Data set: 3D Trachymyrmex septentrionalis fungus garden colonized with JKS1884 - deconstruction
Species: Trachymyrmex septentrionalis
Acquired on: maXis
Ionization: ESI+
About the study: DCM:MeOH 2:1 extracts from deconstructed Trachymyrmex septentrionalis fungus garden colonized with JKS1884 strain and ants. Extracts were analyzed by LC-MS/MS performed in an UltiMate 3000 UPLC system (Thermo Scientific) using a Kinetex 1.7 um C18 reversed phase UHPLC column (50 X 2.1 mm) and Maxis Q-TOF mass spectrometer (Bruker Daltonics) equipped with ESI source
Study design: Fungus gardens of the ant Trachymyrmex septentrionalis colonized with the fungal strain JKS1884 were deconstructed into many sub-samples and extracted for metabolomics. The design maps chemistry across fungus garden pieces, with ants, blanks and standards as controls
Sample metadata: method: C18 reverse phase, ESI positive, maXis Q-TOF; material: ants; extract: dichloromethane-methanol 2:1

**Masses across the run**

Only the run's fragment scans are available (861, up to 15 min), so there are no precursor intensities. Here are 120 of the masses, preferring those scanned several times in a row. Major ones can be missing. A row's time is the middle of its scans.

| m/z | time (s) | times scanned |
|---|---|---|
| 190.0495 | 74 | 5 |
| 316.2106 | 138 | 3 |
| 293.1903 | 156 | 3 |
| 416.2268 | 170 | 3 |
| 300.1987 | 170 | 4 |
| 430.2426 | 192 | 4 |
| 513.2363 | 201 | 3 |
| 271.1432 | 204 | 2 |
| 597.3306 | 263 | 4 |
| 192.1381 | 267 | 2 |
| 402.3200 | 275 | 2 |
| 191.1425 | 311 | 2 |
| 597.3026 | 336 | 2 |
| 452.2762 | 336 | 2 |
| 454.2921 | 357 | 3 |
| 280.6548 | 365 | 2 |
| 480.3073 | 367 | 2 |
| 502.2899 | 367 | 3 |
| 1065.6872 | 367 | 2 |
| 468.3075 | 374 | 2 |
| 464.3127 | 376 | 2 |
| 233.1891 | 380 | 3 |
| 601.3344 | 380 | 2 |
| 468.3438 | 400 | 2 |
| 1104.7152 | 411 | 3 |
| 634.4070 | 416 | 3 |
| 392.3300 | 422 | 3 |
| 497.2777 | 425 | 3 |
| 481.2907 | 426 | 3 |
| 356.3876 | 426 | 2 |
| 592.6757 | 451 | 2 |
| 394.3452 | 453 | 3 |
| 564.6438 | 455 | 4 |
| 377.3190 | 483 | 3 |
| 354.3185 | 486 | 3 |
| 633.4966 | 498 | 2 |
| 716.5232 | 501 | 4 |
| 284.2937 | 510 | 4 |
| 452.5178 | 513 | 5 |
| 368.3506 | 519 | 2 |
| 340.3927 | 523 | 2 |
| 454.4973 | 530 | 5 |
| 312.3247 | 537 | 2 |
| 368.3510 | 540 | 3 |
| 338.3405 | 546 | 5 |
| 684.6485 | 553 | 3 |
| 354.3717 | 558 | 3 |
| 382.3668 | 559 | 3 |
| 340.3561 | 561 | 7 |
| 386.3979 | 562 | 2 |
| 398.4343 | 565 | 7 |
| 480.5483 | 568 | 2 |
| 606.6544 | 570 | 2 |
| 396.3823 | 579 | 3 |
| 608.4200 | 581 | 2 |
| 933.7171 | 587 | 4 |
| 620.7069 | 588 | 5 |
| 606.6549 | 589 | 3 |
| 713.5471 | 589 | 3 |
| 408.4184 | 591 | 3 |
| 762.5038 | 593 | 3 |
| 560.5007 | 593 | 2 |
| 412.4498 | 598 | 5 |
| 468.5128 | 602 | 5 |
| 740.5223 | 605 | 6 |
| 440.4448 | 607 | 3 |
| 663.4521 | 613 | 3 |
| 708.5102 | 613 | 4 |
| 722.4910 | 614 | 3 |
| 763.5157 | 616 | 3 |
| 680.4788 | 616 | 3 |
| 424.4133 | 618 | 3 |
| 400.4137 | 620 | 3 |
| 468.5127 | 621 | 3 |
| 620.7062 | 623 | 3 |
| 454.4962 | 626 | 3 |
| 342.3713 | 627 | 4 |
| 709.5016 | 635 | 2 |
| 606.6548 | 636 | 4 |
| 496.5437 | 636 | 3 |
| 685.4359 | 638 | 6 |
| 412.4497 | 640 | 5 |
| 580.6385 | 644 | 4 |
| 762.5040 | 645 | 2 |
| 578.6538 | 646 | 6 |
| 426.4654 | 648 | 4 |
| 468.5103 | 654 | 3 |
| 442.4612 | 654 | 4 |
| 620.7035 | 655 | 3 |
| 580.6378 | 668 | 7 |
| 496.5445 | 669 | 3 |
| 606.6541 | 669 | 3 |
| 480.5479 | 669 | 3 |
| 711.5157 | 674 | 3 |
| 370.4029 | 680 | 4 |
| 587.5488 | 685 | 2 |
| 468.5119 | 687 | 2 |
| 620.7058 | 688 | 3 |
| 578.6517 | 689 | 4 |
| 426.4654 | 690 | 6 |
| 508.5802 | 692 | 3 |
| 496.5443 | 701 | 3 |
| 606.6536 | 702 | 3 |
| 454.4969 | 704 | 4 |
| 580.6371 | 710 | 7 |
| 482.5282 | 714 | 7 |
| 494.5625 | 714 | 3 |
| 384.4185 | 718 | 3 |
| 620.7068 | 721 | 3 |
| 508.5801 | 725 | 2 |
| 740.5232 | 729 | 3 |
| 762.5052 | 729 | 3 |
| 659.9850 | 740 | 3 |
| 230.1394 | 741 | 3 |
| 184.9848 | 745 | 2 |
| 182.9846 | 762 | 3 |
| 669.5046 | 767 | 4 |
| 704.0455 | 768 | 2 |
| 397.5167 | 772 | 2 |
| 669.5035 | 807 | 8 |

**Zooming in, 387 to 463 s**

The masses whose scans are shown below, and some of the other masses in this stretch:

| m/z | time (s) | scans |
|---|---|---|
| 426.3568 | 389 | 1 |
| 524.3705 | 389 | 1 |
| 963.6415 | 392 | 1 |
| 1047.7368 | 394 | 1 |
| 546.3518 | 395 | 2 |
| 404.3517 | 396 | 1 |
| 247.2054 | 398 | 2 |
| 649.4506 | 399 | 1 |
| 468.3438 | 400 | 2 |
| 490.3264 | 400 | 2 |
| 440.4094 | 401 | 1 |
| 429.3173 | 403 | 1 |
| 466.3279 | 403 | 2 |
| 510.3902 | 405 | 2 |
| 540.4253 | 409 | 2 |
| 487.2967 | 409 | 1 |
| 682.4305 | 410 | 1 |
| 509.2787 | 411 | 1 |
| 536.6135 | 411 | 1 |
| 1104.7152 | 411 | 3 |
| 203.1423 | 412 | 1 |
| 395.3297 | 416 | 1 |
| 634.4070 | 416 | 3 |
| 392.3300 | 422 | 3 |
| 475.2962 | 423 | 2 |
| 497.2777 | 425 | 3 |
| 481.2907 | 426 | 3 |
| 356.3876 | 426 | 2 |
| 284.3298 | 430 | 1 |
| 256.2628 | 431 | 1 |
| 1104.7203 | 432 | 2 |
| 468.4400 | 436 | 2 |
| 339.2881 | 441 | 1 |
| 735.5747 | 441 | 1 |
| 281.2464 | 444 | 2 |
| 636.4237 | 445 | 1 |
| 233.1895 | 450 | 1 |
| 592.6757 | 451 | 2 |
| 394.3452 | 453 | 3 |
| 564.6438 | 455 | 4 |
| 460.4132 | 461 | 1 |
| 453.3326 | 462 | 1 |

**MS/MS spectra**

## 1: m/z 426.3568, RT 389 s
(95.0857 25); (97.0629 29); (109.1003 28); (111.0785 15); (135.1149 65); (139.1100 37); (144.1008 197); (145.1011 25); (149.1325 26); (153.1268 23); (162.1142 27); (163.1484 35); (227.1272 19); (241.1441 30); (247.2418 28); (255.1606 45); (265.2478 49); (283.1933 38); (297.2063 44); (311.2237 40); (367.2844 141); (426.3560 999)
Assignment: The ion is C25H48NO4+.

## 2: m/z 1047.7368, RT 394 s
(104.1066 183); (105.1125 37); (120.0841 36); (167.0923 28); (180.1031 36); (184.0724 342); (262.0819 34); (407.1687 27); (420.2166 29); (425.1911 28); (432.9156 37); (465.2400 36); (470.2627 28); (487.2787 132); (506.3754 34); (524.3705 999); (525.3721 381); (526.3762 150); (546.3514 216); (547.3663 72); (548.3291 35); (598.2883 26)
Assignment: The ion is C52H109N2O14P2+. Much of the strong signal is not assigned to this ion.

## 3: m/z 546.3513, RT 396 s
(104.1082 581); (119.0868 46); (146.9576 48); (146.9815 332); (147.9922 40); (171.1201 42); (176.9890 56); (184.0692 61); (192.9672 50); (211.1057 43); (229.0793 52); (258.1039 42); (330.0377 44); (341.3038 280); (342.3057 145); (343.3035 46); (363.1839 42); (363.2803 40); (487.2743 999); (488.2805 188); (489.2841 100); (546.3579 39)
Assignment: The ion is C26H54NNaO7P+. This ion alone may not settle the call.

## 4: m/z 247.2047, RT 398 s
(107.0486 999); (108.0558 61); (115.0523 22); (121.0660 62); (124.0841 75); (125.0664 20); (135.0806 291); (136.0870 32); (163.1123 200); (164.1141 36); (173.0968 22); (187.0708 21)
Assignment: Tentative composition C17H27O+.
Assigned peaks: m/z 107.0486 C7H7O+; m/z 135.0806 C9H11O+; m/z 163.1123 C11H15O+ (C6H12 lost)

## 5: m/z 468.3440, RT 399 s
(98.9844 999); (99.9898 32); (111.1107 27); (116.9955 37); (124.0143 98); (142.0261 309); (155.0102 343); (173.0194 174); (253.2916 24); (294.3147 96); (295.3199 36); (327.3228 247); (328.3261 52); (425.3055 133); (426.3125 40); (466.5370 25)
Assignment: Tentatively the lipid LPE O-18:0 (C23H50NO6P, [M+H]+).
Assigned peaks: m/z 98.9844 H4O4P+; m/z 142.0261 C2H9NO4P+; m/z 155.0102 C3H8O5P+; m/z 294.3147 C20H40N+; m/z 425.3055 C21H46O6P+ (C2H5N lost)

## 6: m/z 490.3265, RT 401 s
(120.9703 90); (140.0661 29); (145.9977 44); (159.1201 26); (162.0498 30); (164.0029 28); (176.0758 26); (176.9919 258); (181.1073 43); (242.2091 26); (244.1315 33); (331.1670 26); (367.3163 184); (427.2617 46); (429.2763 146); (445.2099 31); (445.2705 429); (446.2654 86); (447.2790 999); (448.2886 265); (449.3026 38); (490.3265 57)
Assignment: Appears at about the same time as scan 5, and the two masses fit one molecule, C23H50NO6P, as [M+H]+ there and [M+Na]+ here. That would make the ion C23H50NNaO6P+.

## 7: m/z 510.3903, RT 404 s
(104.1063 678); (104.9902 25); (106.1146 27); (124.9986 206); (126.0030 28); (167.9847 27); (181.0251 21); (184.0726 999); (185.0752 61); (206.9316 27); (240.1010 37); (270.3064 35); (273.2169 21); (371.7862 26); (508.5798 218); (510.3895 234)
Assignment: The ion is C26H57NO6P+. A better scan would help confirm this.

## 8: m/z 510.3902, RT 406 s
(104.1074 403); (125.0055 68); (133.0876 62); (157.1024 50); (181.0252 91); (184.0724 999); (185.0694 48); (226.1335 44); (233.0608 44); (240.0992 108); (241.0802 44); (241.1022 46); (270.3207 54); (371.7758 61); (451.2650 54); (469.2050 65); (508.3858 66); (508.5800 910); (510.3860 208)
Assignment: C26H57NO6P+; most likely C26H56NO6P as [M+H]+. No structure assigned.

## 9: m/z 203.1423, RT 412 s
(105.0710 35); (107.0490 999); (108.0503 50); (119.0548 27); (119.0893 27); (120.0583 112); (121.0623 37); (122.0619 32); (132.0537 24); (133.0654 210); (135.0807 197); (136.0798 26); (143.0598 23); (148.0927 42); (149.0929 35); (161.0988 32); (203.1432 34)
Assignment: C14H19O+; most likely C14H18O as [M+H]+. No structure assigned.
Assigned peaks: m/z 107.0490 C7H7O+ (C7H12 lost); m/z 133.0654 C9H9O+ (C5H10 lost); m/z 135.0807 C9H11O+ (C5H8 lost); m/z 203.1432 precursor

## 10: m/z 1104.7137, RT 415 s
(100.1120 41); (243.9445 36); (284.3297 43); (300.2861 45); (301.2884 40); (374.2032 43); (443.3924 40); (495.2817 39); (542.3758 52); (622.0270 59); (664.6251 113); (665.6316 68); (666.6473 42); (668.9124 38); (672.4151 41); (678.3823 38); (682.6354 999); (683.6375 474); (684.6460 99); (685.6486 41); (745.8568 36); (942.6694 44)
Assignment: Tentatively MIPC-D (C24), CCCCCCCCCCCCCCCCCCCCCC(O)C(O)C(=O)NC(COP(=O)(O)OC1C(O)C(O)C(O)C(O)C1OC1OC(CO)C(O)C(O)C1O)C(O)C(O)CCCCCCCCCCCCCC or a related isomer (C54H106NO19P, [M+H]+).
Candidates for C54H106NO19P [M+H]+, with the chance of each: MIPC-D (C24), CCCCCCCCCCCCCCCCCCCCCC(O)C(O)C(=O)NC(COP(=O)(O)OC1C(O)C(O)C(O)C(O)C1OC1OC(CO)C(O)C(O)C1O)C(O)C(O)CCCCCCCCCCCCCC (16%); other (84%)
Assigned peaks: m/z 100.1120 C6H14N+; m/z 301.2884 C22H37+; m/z 664.6251 C42H82NO4+; m/z 672.4151 C31H62NO14+; m/z 682.6354 C42H84NO5+; m/z 684.6460 C42H87NO3P+; m/z 942.6694 C48H97NO14P+

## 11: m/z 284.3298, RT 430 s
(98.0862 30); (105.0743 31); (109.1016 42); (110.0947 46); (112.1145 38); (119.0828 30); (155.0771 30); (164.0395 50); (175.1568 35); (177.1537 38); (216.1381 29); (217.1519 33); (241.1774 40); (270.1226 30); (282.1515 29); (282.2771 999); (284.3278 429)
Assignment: Tentative composition C19H42N+. May be an in-source fragment. Much of the strong signal is not assigned to this ion.

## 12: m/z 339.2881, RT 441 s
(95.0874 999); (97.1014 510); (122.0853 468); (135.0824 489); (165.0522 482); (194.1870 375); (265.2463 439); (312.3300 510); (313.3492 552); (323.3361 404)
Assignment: Tentative composition C21H39O3+. This ion alone may not settle the call.

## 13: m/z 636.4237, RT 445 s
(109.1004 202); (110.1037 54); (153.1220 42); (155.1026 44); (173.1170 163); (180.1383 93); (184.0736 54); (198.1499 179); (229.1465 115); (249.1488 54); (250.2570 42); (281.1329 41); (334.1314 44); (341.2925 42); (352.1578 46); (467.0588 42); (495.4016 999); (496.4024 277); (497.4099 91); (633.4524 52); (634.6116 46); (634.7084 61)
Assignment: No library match. Tentative formulas, best first: C39H58NO6+ 0.32.

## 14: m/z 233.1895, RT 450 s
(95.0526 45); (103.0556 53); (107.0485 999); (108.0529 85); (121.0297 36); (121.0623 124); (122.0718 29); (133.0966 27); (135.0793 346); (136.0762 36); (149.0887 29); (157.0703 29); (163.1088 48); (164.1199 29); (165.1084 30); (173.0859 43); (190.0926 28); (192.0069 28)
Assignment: Tentative composition C16H25O+. This spectrum alone may not be enough to confirm it.
Assigned peaks: m/z 107.0485 C7H7O+

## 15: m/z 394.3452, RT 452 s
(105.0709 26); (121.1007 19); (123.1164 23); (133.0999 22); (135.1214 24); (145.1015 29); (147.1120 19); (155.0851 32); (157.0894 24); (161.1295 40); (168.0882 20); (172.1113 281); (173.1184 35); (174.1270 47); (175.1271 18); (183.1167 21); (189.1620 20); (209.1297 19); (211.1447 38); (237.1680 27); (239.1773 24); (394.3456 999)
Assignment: Tentative composition C28H44N+. This ion alone may not settle the call.

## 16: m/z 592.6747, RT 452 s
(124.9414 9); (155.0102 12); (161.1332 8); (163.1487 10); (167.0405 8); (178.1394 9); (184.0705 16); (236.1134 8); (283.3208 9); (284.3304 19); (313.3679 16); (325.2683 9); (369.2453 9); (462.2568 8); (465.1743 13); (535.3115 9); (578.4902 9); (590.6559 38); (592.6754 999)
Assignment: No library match. No formula scored well. By mass alone: 163.1487 C12H19+, 161.1332 C12H17+.

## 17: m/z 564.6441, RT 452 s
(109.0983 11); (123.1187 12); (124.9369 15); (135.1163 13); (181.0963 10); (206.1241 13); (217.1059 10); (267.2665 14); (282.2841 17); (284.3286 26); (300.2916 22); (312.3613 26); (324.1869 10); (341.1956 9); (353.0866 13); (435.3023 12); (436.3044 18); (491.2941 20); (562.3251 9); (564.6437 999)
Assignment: Tentative composition C39H82N+. A better scan would help confirm this.

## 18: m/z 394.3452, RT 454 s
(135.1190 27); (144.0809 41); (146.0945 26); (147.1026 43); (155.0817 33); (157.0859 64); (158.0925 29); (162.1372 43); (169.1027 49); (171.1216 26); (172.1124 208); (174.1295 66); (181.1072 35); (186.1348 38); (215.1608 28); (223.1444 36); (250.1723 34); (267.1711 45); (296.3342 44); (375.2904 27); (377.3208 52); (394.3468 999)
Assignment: Tentative composition C28H44N+. A better scan would help confirm this.

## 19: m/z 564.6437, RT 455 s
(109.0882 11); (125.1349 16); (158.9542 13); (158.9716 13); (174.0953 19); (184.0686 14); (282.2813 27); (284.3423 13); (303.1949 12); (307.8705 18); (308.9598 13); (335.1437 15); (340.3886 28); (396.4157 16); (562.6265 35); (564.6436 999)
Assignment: Tentative composition C39H82N+.

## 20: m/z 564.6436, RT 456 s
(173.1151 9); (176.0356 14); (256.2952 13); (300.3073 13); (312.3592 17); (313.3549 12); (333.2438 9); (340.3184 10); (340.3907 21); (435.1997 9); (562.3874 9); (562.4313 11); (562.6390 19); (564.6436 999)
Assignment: Tentative composition C39H82N+.

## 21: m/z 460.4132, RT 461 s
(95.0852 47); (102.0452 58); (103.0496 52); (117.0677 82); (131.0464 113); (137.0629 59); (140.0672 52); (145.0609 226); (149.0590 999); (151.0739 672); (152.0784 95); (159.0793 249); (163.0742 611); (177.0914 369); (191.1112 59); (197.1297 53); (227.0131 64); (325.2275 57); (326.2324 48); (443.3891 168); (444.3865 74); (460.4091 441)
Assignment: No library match. No formula scored well. Losses from the precursor: NH3 to 443.3891. By mass alone: 145.0609 C5H9N2O3+, 103.0496 C3H7N2O2+.

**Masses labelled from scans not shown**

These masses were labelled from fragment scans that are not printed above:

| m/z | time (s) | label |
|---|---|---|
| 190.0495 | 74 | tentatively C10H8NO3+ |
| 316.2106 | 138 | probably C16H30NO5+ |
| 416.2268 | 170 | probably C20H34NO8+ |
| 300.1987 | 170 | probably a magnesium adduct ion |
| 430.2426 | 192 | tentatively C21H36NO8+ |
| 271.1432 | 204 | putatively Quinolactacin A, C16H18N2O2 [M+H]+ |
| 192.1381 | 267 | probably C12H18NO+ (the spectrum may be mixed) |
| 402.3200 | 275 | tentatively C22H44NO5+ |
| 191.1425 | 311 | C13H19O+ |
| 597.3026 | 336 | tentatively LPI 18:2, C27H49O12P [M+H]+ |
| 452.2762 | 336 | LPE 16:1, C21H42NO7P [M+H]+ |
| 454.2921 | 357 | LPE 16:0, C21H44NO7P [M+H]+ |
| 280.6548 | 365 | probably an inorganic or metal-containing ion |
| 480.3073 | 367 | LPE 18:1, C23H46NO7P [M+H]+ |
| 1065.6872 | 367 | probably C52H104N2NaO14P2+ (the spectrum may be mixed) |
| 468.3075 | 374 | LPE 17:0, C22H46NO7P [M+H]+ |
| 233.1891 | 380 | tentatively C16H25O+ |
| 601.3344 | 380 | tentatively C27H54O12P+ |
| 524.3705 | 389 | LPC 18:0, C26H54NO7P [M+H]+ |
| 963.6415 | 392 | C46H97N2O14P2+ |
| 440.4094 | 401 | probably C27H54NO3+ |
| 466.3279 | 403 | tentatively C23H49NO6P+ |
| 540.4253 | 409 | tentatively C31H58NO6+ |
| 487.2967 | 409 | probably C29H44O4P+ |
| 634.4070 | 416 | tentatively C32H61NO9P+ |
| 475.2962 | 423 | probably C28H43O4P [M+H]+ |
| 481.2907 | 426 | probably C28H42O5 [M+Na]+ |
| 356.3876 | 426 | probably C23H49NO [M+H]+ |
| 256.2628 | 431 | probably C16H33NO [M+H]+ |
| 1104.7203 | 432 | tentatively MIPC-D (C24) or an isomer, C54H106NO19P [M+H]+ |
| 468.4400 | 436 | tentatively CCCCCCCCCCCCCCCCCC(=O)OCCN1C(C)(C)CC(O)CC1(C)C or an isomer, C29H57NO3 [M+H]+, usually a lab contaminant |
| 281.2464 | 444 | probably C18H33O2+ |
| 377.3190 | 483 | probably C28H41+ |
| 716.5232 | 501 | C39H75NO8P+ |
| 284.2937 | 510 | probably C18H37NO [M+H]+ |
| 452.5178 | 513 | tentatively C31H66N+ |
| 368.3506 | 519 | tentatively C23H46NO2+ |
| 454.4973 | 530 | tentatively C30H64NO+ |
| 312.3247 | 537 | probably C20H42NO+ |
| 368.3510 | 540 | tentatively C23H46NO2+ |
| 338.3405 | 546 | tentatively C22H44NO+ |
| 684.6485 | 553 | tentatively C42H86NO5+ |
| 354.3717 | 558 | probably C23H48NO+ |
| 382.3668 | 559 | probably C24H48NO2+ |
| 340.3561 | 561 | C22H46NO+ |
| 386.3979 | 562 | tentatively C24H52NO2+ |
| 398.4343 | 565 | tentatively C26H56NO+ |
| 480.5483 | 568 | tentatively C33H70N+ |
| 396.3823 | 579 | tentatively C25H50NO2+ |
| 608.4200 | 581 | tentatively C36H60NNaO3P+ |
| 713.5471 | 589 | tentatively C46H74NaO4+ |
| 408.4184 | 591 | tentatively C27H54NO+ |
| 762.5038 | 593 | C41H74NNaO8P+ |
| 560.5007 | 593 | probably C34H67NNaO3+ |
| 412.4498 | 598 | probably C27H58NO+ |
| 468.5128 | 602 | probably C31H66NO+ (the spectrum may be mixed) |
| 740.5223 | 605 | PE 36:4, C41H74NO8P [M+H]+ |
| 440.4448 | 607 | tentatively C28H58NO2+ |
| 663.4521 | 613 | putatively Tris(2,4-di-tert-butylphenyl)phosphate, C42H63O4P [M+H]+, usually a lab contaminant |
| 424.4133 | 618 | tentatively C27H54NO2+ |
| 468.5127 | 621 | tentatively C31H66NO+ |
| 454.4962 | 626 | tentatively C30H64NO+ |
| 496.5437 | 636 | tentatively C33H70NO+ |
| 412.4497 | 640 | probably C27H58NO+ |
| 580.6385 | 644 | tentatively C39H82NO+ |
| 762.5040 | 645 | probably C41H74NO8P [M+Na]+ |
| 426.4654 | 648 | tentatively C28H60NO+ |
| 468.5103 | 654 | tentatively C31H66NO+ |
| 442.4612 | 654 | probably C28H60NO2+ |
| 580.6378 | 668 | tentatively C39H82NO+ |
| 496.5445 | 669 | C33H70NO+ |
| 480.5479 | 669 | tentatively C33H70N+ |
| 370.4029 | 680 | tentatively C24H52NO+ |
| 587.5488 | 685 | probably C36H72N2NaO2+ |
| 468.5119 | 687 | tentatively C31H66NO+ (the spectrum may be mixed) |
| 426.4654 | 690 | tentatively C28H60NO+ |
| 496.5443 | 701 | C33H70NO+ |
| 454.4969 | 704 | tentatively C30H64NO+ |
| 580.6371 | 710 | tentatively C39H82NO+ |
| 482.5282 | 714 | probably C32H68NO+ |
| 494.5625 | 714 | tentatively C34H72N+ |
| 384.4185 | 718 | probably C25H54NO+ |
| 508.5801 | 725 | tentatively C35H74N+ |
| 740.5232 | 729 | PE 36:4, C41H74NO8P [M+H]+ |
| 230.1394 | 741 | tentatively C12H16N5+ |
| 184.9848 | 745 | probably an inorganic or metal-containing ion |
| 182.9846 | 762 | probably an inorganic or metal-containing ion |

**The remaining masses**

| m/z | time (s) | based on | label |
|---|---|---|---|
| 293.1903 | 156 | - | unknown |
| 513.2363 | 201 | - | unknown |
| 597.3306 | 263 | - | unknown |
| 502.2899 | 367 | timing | probably [M+Na]+ of the molecule that gives 480.3073 (LPE 18:1) |
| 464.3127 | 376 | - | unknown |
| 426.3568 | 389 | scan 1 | probably C25H48NO4+ |
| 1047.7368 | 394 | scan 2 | probably C52H109N2O14P2+ (the spectrum may be mixed) |
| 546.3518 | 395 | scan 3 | probably C26H54NNaO7P+ |
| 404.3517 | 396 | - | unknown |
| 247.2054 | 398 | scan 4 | tentatively C17H27O+ |
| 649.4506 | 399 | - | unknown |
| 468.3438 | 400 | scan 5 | tentatively LPE O-18:0, C23H50NO6P [M+H]+ |
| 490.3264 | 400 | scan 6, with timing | probably [M+Na]+ of the molecule that gives 468.3438 (tentatively LPE O-18:0) |
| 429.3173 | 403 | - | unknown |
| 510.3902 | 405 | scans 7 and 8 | probably C26H56NO6P [M+H]+ |
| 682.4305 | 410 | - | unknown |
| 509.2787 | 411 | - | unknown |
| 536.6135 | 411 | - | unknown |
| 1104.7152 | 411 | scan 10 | tentatively MIPC-D (C24) or an isomer, C54H106NO19P [M+H]+ |
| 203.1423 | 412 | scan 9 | probably C14H18O [M+H]+ |
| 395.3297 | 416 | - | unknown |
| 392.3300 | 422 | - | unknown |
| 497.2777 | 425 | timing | probably [M+Na]+ of the molecule that gives 475.2962 (C28H43O4P) |
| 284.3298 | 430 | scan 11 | tentatively C19H42N+ (the spectrum may be mixed) |
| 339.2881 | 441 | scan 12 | tentatively C21H39O3+ |
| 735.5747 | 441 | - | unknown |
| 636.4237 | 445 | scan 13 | unknown |
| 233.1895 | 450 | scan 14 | tentatively C16H25O+ |
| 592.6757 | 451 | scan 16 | unknown |
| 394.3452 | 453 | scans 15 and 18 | tentatively C28H44N+ |
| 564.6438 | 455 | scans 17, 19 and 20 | tentatively C39H82N+ |
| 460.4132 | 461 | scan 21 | unknown |
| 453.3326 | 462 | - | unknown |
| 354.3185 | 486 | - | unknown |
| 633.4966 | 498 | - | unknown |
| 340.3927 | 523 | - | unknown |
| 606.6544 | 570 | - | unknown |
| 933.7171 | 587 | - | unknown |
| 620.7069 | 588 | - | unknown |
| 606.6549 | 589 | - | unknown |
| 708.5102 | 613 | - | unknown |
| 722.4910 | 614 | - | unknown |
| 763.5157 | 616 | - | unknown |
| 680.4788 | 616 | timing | probably [M+NH4]+ of the molecule that gives 663.4521 (putatively Tris(2,4-di-tert-butylphenyl)phosphate), usually a lab contaminant |
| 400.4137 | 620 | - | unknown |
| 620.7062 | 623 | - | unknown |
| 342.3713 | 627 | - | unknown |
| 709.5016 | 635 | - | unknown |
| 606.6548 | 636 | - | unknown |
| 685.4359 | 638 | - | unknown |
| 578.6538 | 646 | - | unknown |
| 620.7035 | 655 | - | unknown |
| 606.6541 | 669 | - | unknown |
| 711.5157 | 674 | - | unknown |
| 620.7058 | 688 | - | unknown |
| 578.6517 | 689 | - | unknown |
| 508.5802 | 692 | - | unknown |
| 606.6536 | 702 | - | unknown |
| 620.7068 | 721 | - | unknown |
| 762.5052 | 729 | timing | probably [M+Na]+ of the molecule that gives 740.5232 (PE 36:4) |
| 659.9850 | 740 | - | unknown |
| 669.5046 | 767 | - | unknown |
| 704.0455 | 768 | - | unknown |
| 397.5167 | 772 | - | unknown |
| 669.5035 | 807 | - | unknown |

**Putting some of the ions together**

- At 367 s, 2 masses probably come from one molecule, LPE 18:1 (C23H46NO7P): 480.3073 [M+H]+ and 502.2899 [M+Na]+.
- At 400 s, 2 masses probably come from one molecule, tentatively LPE O-18:0 (C23H50NO6P): 468.3438 [M+H]+ and 490.3264 [M+Na]+.
- At 423 s, 2 masses probably come from one molecule, C28H43O4P: 475.2962 [M+H]+ and 497.2777 [M+Na]+.
- At 613 s, 2 masses probably come from one molecule, putatively Tris(2,4-di-tert-butylphenyl)phosphate (C42H63O4P), usually a lab contaminant: 663.4521 [M+H]+ and 680.4788 [M+NH4]+.
- At 729 s, 2 masses probably come from one molecule, PE 36:4 (C41H74NO8P): 740.5232 [M+H]+ and 762.5052 [M+Na]+.